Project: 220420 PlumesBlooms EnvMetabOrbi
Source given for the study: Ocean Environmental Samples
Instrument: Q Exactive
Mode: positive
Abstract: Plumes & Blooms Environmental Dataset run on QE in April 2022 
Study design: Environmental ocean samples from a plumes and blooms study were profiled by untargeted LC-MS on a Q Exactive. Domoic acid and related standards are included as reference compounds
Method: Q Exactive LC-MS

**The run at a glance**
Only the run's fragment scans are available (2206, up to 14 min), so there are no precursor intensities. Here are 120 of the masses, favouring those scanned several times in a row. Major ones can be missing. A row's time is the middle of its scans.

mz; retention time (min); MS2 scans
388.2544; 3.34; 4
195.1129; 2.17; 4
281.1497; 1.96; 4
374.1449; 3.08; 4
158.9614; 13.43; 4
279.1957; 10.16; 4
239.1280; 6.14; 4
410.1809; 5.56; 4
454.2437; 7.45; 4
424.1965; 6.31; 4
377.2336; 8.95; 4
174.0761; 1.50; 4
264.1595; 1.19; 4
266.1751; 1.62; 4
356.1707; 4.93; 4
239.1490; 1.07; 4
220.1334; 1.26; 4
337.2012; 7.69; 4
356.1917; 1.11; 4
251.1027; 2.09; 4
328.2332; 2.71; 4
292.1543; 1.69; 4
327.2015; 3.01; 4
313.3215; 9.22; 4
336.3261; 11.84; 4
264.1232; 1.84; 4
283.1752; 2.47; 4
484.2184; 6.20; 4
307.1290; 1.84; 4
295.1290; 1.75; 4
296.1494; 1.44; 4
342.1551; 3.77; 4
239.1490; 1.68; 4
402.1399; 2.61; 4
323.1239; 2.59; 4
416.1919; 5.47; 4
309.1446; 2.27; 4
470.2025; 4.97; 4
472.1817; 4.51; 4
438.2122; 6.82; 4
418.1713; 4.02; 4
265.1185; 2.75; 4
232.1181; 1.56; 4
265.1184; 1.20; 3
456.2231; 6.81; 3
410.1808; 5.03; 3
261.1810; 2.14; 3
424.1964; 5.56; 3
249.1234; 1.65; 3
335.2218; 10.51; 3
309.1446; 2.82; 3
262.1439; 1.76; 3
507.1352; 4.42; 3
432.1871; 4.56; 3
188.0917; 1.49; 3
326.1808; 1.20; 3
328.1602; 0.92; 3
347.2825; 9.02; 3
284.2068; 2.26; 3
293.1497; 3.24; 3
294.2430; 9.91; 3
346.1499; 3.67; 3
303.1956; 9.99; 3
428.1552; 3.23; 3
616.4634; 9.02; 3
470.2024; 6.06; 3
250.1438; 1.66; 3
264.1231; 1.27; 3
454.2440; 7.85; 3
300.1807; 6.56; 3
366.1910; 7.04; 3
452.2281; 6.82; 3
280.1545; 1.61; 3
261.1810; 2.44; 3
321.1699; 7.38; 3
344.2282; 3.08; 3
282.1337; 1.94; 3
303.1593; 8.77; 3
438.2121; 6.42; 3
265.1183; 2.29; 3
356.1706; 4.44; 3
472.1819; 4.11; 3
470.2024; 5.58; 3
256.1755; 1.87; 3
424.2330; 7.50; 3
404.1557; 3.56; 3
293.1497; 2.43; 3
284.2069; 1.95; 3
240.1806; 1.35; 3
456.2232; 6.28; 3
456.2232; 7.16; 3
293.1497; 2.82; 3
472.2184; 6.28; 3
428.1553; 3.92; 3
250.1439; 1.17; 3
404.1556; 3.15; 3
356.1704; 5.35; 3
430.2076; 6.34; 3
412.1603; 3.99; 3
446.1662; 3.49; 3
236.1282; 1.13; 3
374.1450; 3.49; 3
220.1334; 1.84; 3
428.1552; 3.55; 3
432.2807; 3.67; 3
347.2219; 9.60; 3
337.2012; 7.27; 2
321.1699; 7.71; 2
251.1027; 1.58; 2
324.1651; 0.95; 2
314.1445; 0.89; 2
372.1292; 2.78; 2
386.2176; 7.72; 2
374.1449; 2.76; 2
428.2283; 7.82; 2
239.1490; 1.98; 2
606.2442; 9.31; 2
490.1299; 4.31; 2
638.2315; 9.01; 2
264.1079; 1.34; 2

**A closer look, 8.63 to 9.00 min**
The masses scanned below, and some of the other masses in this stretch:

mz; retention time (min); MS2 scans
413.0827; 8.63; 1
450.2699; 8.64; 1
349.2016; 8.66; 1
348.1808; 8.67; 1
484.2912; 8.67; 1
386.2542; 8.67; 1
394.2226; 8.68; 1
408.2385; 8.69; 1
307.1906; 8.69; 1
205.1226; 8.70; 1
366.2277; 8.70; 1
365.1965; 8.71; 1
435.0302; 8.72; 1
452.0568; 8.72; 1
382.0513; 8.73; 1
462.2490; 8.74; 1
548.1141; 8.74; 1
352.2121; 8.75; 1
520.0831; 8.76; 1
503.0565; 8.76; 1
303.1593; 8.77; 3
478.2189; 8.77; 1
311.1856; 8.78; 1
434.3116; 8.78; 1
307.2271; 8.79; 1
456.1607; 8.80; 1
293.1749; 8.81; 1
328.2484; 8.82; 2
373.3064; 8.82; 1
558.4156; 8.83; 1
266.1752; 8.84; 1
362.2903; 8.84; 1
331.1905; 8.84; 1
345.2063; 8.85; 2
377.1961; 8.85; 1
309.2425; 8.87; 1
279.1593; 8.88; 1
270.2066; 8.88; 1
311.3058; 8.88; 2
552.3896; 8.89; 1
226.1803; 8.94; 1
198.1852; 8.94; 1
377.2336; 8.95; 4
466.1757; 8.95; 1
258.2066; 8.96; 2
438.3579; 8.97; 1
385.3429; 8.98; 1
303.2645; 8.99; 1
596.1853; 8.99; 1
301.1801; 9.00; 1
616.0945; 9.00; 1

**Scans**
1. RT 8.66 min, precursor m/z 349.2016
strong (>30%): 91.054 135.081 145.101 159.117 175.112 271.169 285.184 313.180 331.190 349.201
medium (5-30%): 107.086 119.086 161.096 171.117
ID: Assigned ions: 331.190 C20H27O4+, 313.180 C20H25O3+, 135.081 C9H11O+. Ion formula C20H29O5+; adduct and structure open. (p = 1.00)

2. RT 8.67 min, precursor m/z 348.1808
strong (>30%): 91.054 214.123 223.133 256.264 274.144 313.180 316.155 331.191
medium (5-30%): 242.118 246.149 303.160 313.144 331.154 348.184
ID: Assigned ions: 316.155 C18H22NO4+, 274.144 C16H20NO3+, 214.123 C14H16NO+, 91.054 C7H7+. Ion formula C19H26NO5+; adduct and structure open. (p = 1.00)

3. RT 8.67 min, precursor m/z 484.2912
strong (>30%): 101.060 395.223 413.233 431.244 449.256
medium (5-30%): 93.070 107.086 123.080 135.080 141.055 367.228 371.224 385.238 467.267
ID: Fragments: 431.244 C25H35O6+, 413.233 C25H33O5+, 395.223 C25H31O4+, 385.238 C24H33O4+, 141.055 C7H9O3+, 101.060 C5H9O2+. Likely formula C25H38O8 ([M+NH4]+, ion C25H42NO8+). (p = 0.93)

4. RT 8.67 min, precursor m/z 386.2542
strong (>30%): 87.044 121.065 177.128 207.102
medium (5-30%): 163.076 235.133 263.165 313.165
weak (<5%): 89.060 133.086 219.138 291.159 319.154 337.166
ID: Fragments: 207.102 C12H15O3+, 177.128 C12H17O+. [M+NH4]+ of C20H32O6, probably Cc1cc(CCC(=O)OCCOCCOCCO)cc(C(C)(C)C)c1O. (p = 0.79). Class: Benzene and substituted derivatives.
Chance of each structure for C20H32O6 [M+NH4]+: Cc1cc(CCC(=O)OCCOCCOCCO)cc(C(C)(C)C)c1O 79%; not listed 21%

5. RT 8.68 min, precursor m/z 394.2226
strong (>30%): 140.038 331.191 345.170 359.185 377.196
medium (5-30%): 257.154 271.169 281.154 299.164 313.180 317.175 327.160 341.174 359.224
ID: Losses from the precursor: NH3 to 377.196, H2O + NH3 to 359.185. Fragment formulas: 377.196 C21H29O6+, 359.185 C21H27O5+. Likely formula C21H28O6 ([M+NH4]+, ion C21H32NO6+). (p = 0.96)

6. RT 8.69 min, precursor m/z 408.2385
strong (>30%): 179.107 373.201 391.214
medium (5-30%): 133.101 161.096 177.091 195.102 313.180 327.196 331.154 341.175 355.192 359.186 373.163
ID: Losses from the precursor: H2O + NH3 to 373.201. Assigned product ions: 373.201 C22H29O5+, 359.186 C21H27O5+, 179.107 C11H15O2+. Likely formula C22H30O6 ([M+NH4]+, ion C22H34NO6+). (p = 0.98).
Chance of each structure for C22H30O6 [M+NH4]+: Neoquassin, COC1=CC(C)C2CC3OC(O)CC4C(C)=C(OC)C(=O)C(C2(C)C1=O)C34C 12%; not listed 88%

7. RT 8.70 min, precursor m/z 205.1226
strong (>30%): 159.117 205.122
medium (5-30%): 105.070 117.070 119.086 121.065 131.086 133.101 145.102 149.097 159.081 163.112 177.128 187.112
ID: Fragments: 187.112 C13H15O+, 159.117 C12H15+. Ion formula C13H17O2+; adduct and structure open. (p = 1.00)

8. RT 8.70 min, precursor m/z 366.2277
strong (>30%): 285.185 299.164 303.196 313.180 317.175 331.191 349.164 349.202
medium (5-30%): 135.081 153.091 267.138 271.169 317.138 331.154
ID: Assigned product ions: 349.202 C20H29O5+, 331.191 C20H27O4+, 317.175 C19H25O4+, 299.164 C19H23O3+. Likely formula C20H28O5 ([M+NH4]+, ion C20H32NO5+). (p = 0.95)

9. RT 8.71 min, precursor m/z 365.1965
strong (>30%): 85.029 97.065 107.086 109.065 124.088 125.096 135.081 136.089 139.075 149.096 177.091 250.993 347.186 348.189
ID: Losses from the precursor: H2O to 347.186. Fragments: 177.091 C11H13O2+, 125.096 C8H13O+, 109.065 C7H9O+, 107.086 C8H11+, 97.065 C6H9O+, 85.029 C4H5O2+. Likely formula C20H28O6 ([M+H]+, ion C20H29O6+). (p = 0.88)

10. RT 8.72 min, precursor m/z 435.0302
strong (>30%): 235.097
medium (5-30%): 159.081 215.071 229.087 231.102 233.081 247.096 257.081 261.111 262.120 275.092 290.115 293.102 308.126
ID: Reads as metal adduct ion. (p = 0.53)

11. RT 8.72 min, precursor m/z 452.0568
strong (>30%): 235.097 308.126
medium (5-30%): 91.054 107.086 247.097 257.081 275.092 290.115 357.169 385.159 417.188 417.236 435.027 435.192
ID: Small ions: 107.086 C8H11+, 91.054 C7H7+. No formula scored well. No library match.

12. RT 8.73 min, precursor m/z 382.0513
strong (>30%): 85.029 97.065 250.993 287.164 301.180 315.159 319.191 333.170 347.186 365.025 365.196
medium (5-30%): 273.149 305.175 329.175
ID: Losses from the precursor: NH3 to 365.025. Small ions: 97.065 C6H9O+, 85.029 C4H5O2+. No formula scored well. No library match.

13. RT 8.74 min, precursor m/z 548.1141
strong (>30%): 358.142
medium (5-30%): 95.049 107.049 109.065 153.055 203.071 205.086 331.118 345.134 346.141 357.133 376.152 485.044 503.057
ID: Losses from the precursor: C2H7N to 503.057. Ranked ion formulas (unconfirmed): C25H27NO9PS+, score 0.63; C27H27KNO7S+, score 0.08. Top candidate: [M+H]+ of C25H26NO9PS. Assuming C25H27NO9PS+: assigned product ions: 503.057 C23H20O9PS+, 357.133 C20H21O6+, 331.118 C18H19O6+, 205.086 C12H13O3+. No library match.

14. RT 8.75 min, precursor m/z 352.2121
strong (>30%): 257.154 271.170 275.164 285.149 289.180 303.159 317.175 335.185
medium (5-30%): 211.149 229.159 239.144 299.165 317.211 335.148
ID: Assigned ions: 335.185 C19H27O5+, 317.175 C19H25O4+, 289.180 C18H25O3+, 257.154 C17H21O2+. Likely formula C19H26O5 ([M+NH4]+, ion C19H30NO5+). (p = 0.99)

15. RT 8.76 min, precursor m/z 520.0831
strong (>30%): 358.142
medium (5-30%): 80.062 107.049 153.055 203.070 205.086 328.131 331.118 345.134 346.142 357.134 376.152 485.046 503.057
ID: Losses from the precursor: NH3 to 503.057. Small ions: 153.055 C8H9O3+, 107.049 C7H7O+. Ranked ion formulas (unconfirmed): C25H23KNO7S+, score 0.12; C24H23ClNO8S+, score 0.08. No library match.

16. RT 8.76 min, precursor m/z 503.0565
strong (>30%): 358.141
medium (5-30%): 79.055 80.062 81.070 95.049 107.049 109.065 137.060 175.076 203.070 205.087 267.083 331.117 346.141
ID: Small ions: 109.065 C7H9O+, 107.049 C7H7O+, 95.049 C6H7O+, 81.070 C6H9+, 79.055 C6H7+. No formula scored well. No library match.

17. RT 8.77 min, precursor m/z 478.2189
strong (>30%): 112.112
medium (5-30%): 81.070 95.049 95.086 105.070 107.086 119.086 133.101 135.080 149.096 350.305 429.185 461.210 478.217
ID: Small ions: 135.080 C9H11O+, 133.101 C10H13+, 119.086 C9H11+, 112.112 C7H14N+, 107.086 C8H11+. Ranked ion formulas (unconfirmed): C23H32N3O8+, score 0.20. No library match.

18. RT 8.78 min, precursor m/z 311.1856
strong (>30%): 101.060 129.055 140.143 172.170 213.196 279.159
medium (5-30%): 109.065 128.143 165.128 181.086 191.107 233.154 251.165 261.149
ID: Losses from the precursor: CH4O to 279.159, C2H4O2 to 251.165, C6H10O4 to 165.128. Tentative composition C17H27O5+. A better scan would help confirm this. (p = 0.89)

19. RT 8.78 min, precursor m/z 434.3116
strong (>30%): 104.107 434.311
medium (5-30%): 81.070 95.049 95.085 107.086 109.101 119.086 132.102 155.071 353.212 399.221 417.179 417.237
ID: Assigned product ions: 155.071 C8H11O3+, 132.102 C6H14NO2+, 119.086 C9H11+, 104.107 C5H14NO+, 95.049 C6H7O+, 81.070 C6H9+. Tentative composition C22H44NO7+. (p = 0.80)

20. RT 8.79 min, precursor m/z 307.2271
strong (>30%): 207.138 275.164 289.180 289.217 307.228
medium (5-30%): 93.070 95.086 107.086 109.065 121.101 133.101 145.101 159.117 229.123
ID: Fragment formulas: 289.217 C19H29O2+, 207.138 C13H19O2+. Ion formula C19H31O3+; adduct and structure open. (p = 1.00)

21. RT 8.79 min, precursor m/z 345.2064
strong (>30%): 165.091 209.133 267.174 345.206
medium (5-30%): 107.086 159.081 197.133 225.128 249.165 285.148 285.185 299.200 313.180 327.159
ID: Assigned product ions: 267.174 C19H23O+, 209.133 C16H17+, 165.091 C10H13O2+. Ion formula C21H29O4+; adduct and structure open. (p = 0.99)

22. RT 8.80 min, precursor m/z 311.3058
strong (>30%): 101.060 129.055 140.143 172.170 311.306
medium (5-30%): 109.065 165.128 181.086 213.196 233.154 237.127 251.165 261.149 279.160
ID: Likely formula C19H38N2O ([M+H]+, ion C19H39N2O+). A better scan would help confirm this. (p = 0.78)

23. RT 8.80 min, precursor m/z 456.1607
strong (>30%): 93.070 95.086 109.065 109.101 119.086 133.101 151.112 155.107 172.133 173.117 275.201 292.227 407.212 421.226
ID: Small ions: 173.117 C9H17O3+, 172.133 C9H18NO2+, 155.107 C9H15O2+, 133.101 C10H13+, 109.101 C8H13+. No formula scored well. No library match.

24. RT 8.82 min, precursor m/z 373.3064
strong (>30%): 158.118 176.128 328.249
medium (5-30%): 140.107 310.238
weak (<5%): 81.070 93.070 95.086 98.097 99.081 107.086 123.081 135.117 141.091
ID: Losses from the precursor: C2H7N to 328.249. Fragments: 328.249 C18H34NO4+, 176.128 C8H18NO3+, 158.118 C8H16NO2+, 140.107 C8H14NO+. Tentative composition C20H41N2O4+. (p = 0.71)

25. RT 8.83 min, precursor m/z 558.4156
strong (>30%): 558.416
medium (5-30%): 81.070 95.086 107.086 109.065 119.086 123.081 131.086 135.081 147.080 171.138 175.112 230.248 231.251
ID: Assigned ions: 230.248 C14H32NO+, 175.112 C12H15O+, 171.138 C10H19O2+, 147.080 C10H11O+, 109.065 C7H9O+, 107.086 C8H11+. Tentative composition C34H56NO5+. (p = 0.54)

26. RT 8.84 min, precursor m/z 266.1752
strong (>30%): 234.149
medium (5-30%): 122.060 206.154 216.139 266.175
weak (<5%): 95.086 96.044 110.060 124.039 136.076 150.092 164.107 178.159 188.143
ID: Assigned product ions: 234.149 C14H20NO2+, 216.139 C14H18NO+, 122.060 C7H8NO+. Ion formula C15H24NO3+; adduct and structure open. (p = 1.00)

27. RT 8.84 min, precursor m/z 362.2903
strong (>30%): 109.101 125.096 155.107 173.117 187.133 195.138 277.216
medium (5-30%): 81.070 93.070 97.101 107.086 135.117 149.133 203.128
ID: Fragment formulas: 277.216 C18H29O2+, 187.133 C10H19O3+, 173.117 C9H17O3+, 155.107 C9H15O2+, 125.096 C8H13O+, 109.101 C8H13+. Likely formula C19H36O5 ([M+NH4]+, ion C19H40NO5+). (p = 0.96) Class: Fatty Acyls.

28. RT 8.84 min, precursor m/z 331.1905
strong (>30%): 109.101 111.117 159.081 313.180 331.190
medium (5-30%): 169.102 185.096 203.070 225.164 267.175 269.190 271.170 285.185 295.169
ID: Assigned ions: 313.180 C20H25O3+, 111.117 C8H15+, 109.101 C8H13+. Ion formula C20H27O4+; adduct and structure open. (p = 1.00)

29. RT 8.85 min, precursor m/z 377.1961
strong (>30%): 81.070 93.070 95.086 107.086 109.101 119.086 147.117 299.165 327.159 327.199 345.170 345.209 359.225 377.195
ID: Losses from the precursor: CH4O to 345.170. Assigned ions: 327.159 C20H23O4+, 299.165 C19H23O3+, 107.086 C8H11+, 95.086 C7H11+, 93.070 C7H9+, 81.070 C6H9+. Likely formula C21H28O6 ([M+H]+, ion C21H29O6+). (p = 0.83).
Chance of each structure for C21H28O6 [M+H]+: 6-Epiangustifolin, C=C1C(=O)C23CC1CC(O)C2C1(CCCC2(C)COC(OC)C21)COC3=O 19%; C=C1C(=O)C23CC1CC(O)C2C12COC(OC)C1C(C)(C)CCC2OC3=O 4%; not listed 77%

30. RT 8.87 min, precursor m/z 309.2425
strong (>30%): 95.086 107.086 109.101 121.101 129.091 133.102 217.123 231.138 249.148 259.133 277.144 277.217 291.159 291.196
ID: Appears at about the same time as scan 27, and together they fit one molecule, C19H36O5, as [M+NH4]+ there and [M+H-2H2O]+ here. The ion is then C19H33O3+.

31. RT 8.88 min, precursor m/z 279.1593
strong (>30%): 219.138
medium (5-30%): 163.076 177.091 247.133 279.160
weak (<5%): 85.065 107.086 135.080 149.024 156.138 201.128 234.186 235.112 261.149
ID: Assigned ions: 219.138 C14H19O2+, 177.091 C11H13O2+. Likely formula C16H22O4 ([M+H]+, ion C16H23O4+). (p = 0.88)

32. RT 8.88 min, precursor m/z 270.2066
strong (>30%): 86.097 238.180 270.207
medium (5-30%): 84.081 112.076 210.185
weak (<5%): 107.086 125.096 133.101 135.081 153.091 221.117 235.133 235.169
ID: Fragment formulas: 238.180 C14H24NO2+, 86.097 C5H12N+. Ion formula C15H28NO3+; adduct and structure open. (p = 1.00)

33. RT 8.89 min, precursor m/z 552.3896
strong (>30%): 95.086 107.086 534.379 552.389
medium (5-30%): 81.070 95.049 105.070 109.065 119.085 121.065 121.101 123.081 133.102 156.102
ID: Assigned product ions: 534.379 C31H52NO6+, 107.086 C8H11+, 95.086 C7H11+. Likely formula C31H53NO7 ([M+H]+, ion C31H54NO7+). (p = 0.79)

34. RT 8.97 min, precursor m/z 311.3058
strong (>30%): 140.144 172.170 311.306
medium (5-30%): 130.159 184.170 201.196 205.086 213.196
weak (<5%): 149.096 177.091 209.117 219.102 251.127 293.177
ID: Likely formula C19H38N2O ([M+H]+, ion C19H39N2O+). (p = 0.93)

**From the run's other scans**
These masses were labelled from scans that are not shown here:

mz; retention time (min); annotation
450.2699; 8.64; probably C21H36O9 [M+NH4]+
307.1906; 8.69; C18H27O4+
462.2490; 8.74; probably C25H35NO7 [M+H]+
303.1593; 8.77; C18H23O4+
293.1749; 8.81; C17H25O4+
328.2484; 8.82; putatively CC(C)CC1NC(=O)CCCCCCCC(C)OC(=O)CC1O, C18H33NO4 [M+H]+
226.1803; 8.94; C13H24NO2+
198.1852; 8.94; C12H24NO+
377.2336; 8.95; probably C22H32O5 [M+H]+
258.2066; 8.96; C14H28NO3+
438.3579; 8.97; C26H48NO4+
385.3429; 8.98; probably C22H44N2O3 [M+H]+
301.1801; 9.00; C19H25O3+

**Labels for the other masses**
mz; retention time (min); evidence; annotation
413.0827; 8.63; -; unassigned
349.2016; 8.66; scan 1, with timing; probably [M+H]+ of the molecule that gives 366.2277 (C20H28O5)
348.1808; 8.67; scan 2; C19H26NO5+
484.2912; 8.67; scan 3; probably C25H38O8 [M+NH4]+
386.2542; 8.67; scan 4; likely Cc1cc(CCC(=O)OCCOCCOCCO)cc(C(C)(C)C)c1O, C20H32O6 [M+NH4]+, usually a lab contaminant
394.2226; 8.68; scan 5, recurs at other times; probably C21H28O6 [M+NH4]+ (perhaps background, or a peak's tail)
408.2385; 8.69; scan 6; probably C22H30O6 [M+NH4]+
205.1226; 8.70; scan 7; C13H17O2+
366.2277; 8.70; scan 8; probably C20H28O5 [M+NH4]+
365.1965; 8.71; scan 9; probably C20H28O6 [M+H]+
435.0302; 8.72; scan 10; probably a metal adduct ion
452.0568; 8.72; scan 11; unassigned
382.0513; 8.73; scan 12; unassigned
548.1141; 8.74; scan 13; unassigned
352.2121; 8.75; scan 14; probably C19H26O5 [M+NH4]+
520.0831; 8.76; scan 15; unassigned
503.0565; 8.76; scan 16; unassigned
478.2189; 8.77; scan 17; unassigned
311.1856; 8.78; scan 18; tentatively C17H27O5+
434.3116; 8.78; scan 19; tentatively C22H44NO7+
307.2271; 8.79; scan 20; C19H31O3+
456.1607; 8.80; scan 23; unassigned
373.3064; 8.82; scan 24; tentatively C20H41N2O4+
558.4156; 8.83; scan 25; tentatively C34H56NO5+
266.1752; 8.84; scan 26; C15H24NO3+
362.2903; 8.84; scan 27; probably C19H36O5 [M+NH4]+
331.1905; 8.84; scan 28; C20H27O4+
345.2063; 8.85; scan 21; C21H29O4+
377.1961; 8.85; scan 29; probably C21H28O6 [M+H]+
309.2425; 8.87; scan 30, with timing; probably [M+H-2H2O]+ of the molecule that gives 362.2903 (C19H36O5)
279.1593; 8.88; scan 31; probably C16H22O4 [M+H]+
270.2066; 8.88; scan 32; C15H28NO3+
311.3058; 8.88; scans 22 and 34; probably C19H38N2O [M+H]+
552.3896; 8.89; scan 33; probably C31H53NO7 [M+H]+
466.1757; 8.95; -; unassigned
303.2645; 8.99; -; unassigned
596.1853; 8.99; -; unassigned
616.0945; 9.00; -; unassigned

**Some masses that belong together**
- At 8.70 min, 2 masses probably come from one molecule, C20H28O5: 366.2277 [M+NH4]+ and 349.2016 [M+H]+.
- At 8.84 min, 2 masses probably come from one molecule, C19H36O5: 362.2903 [M+NH4]+ and 309.2425 [M+H-2H2O]+.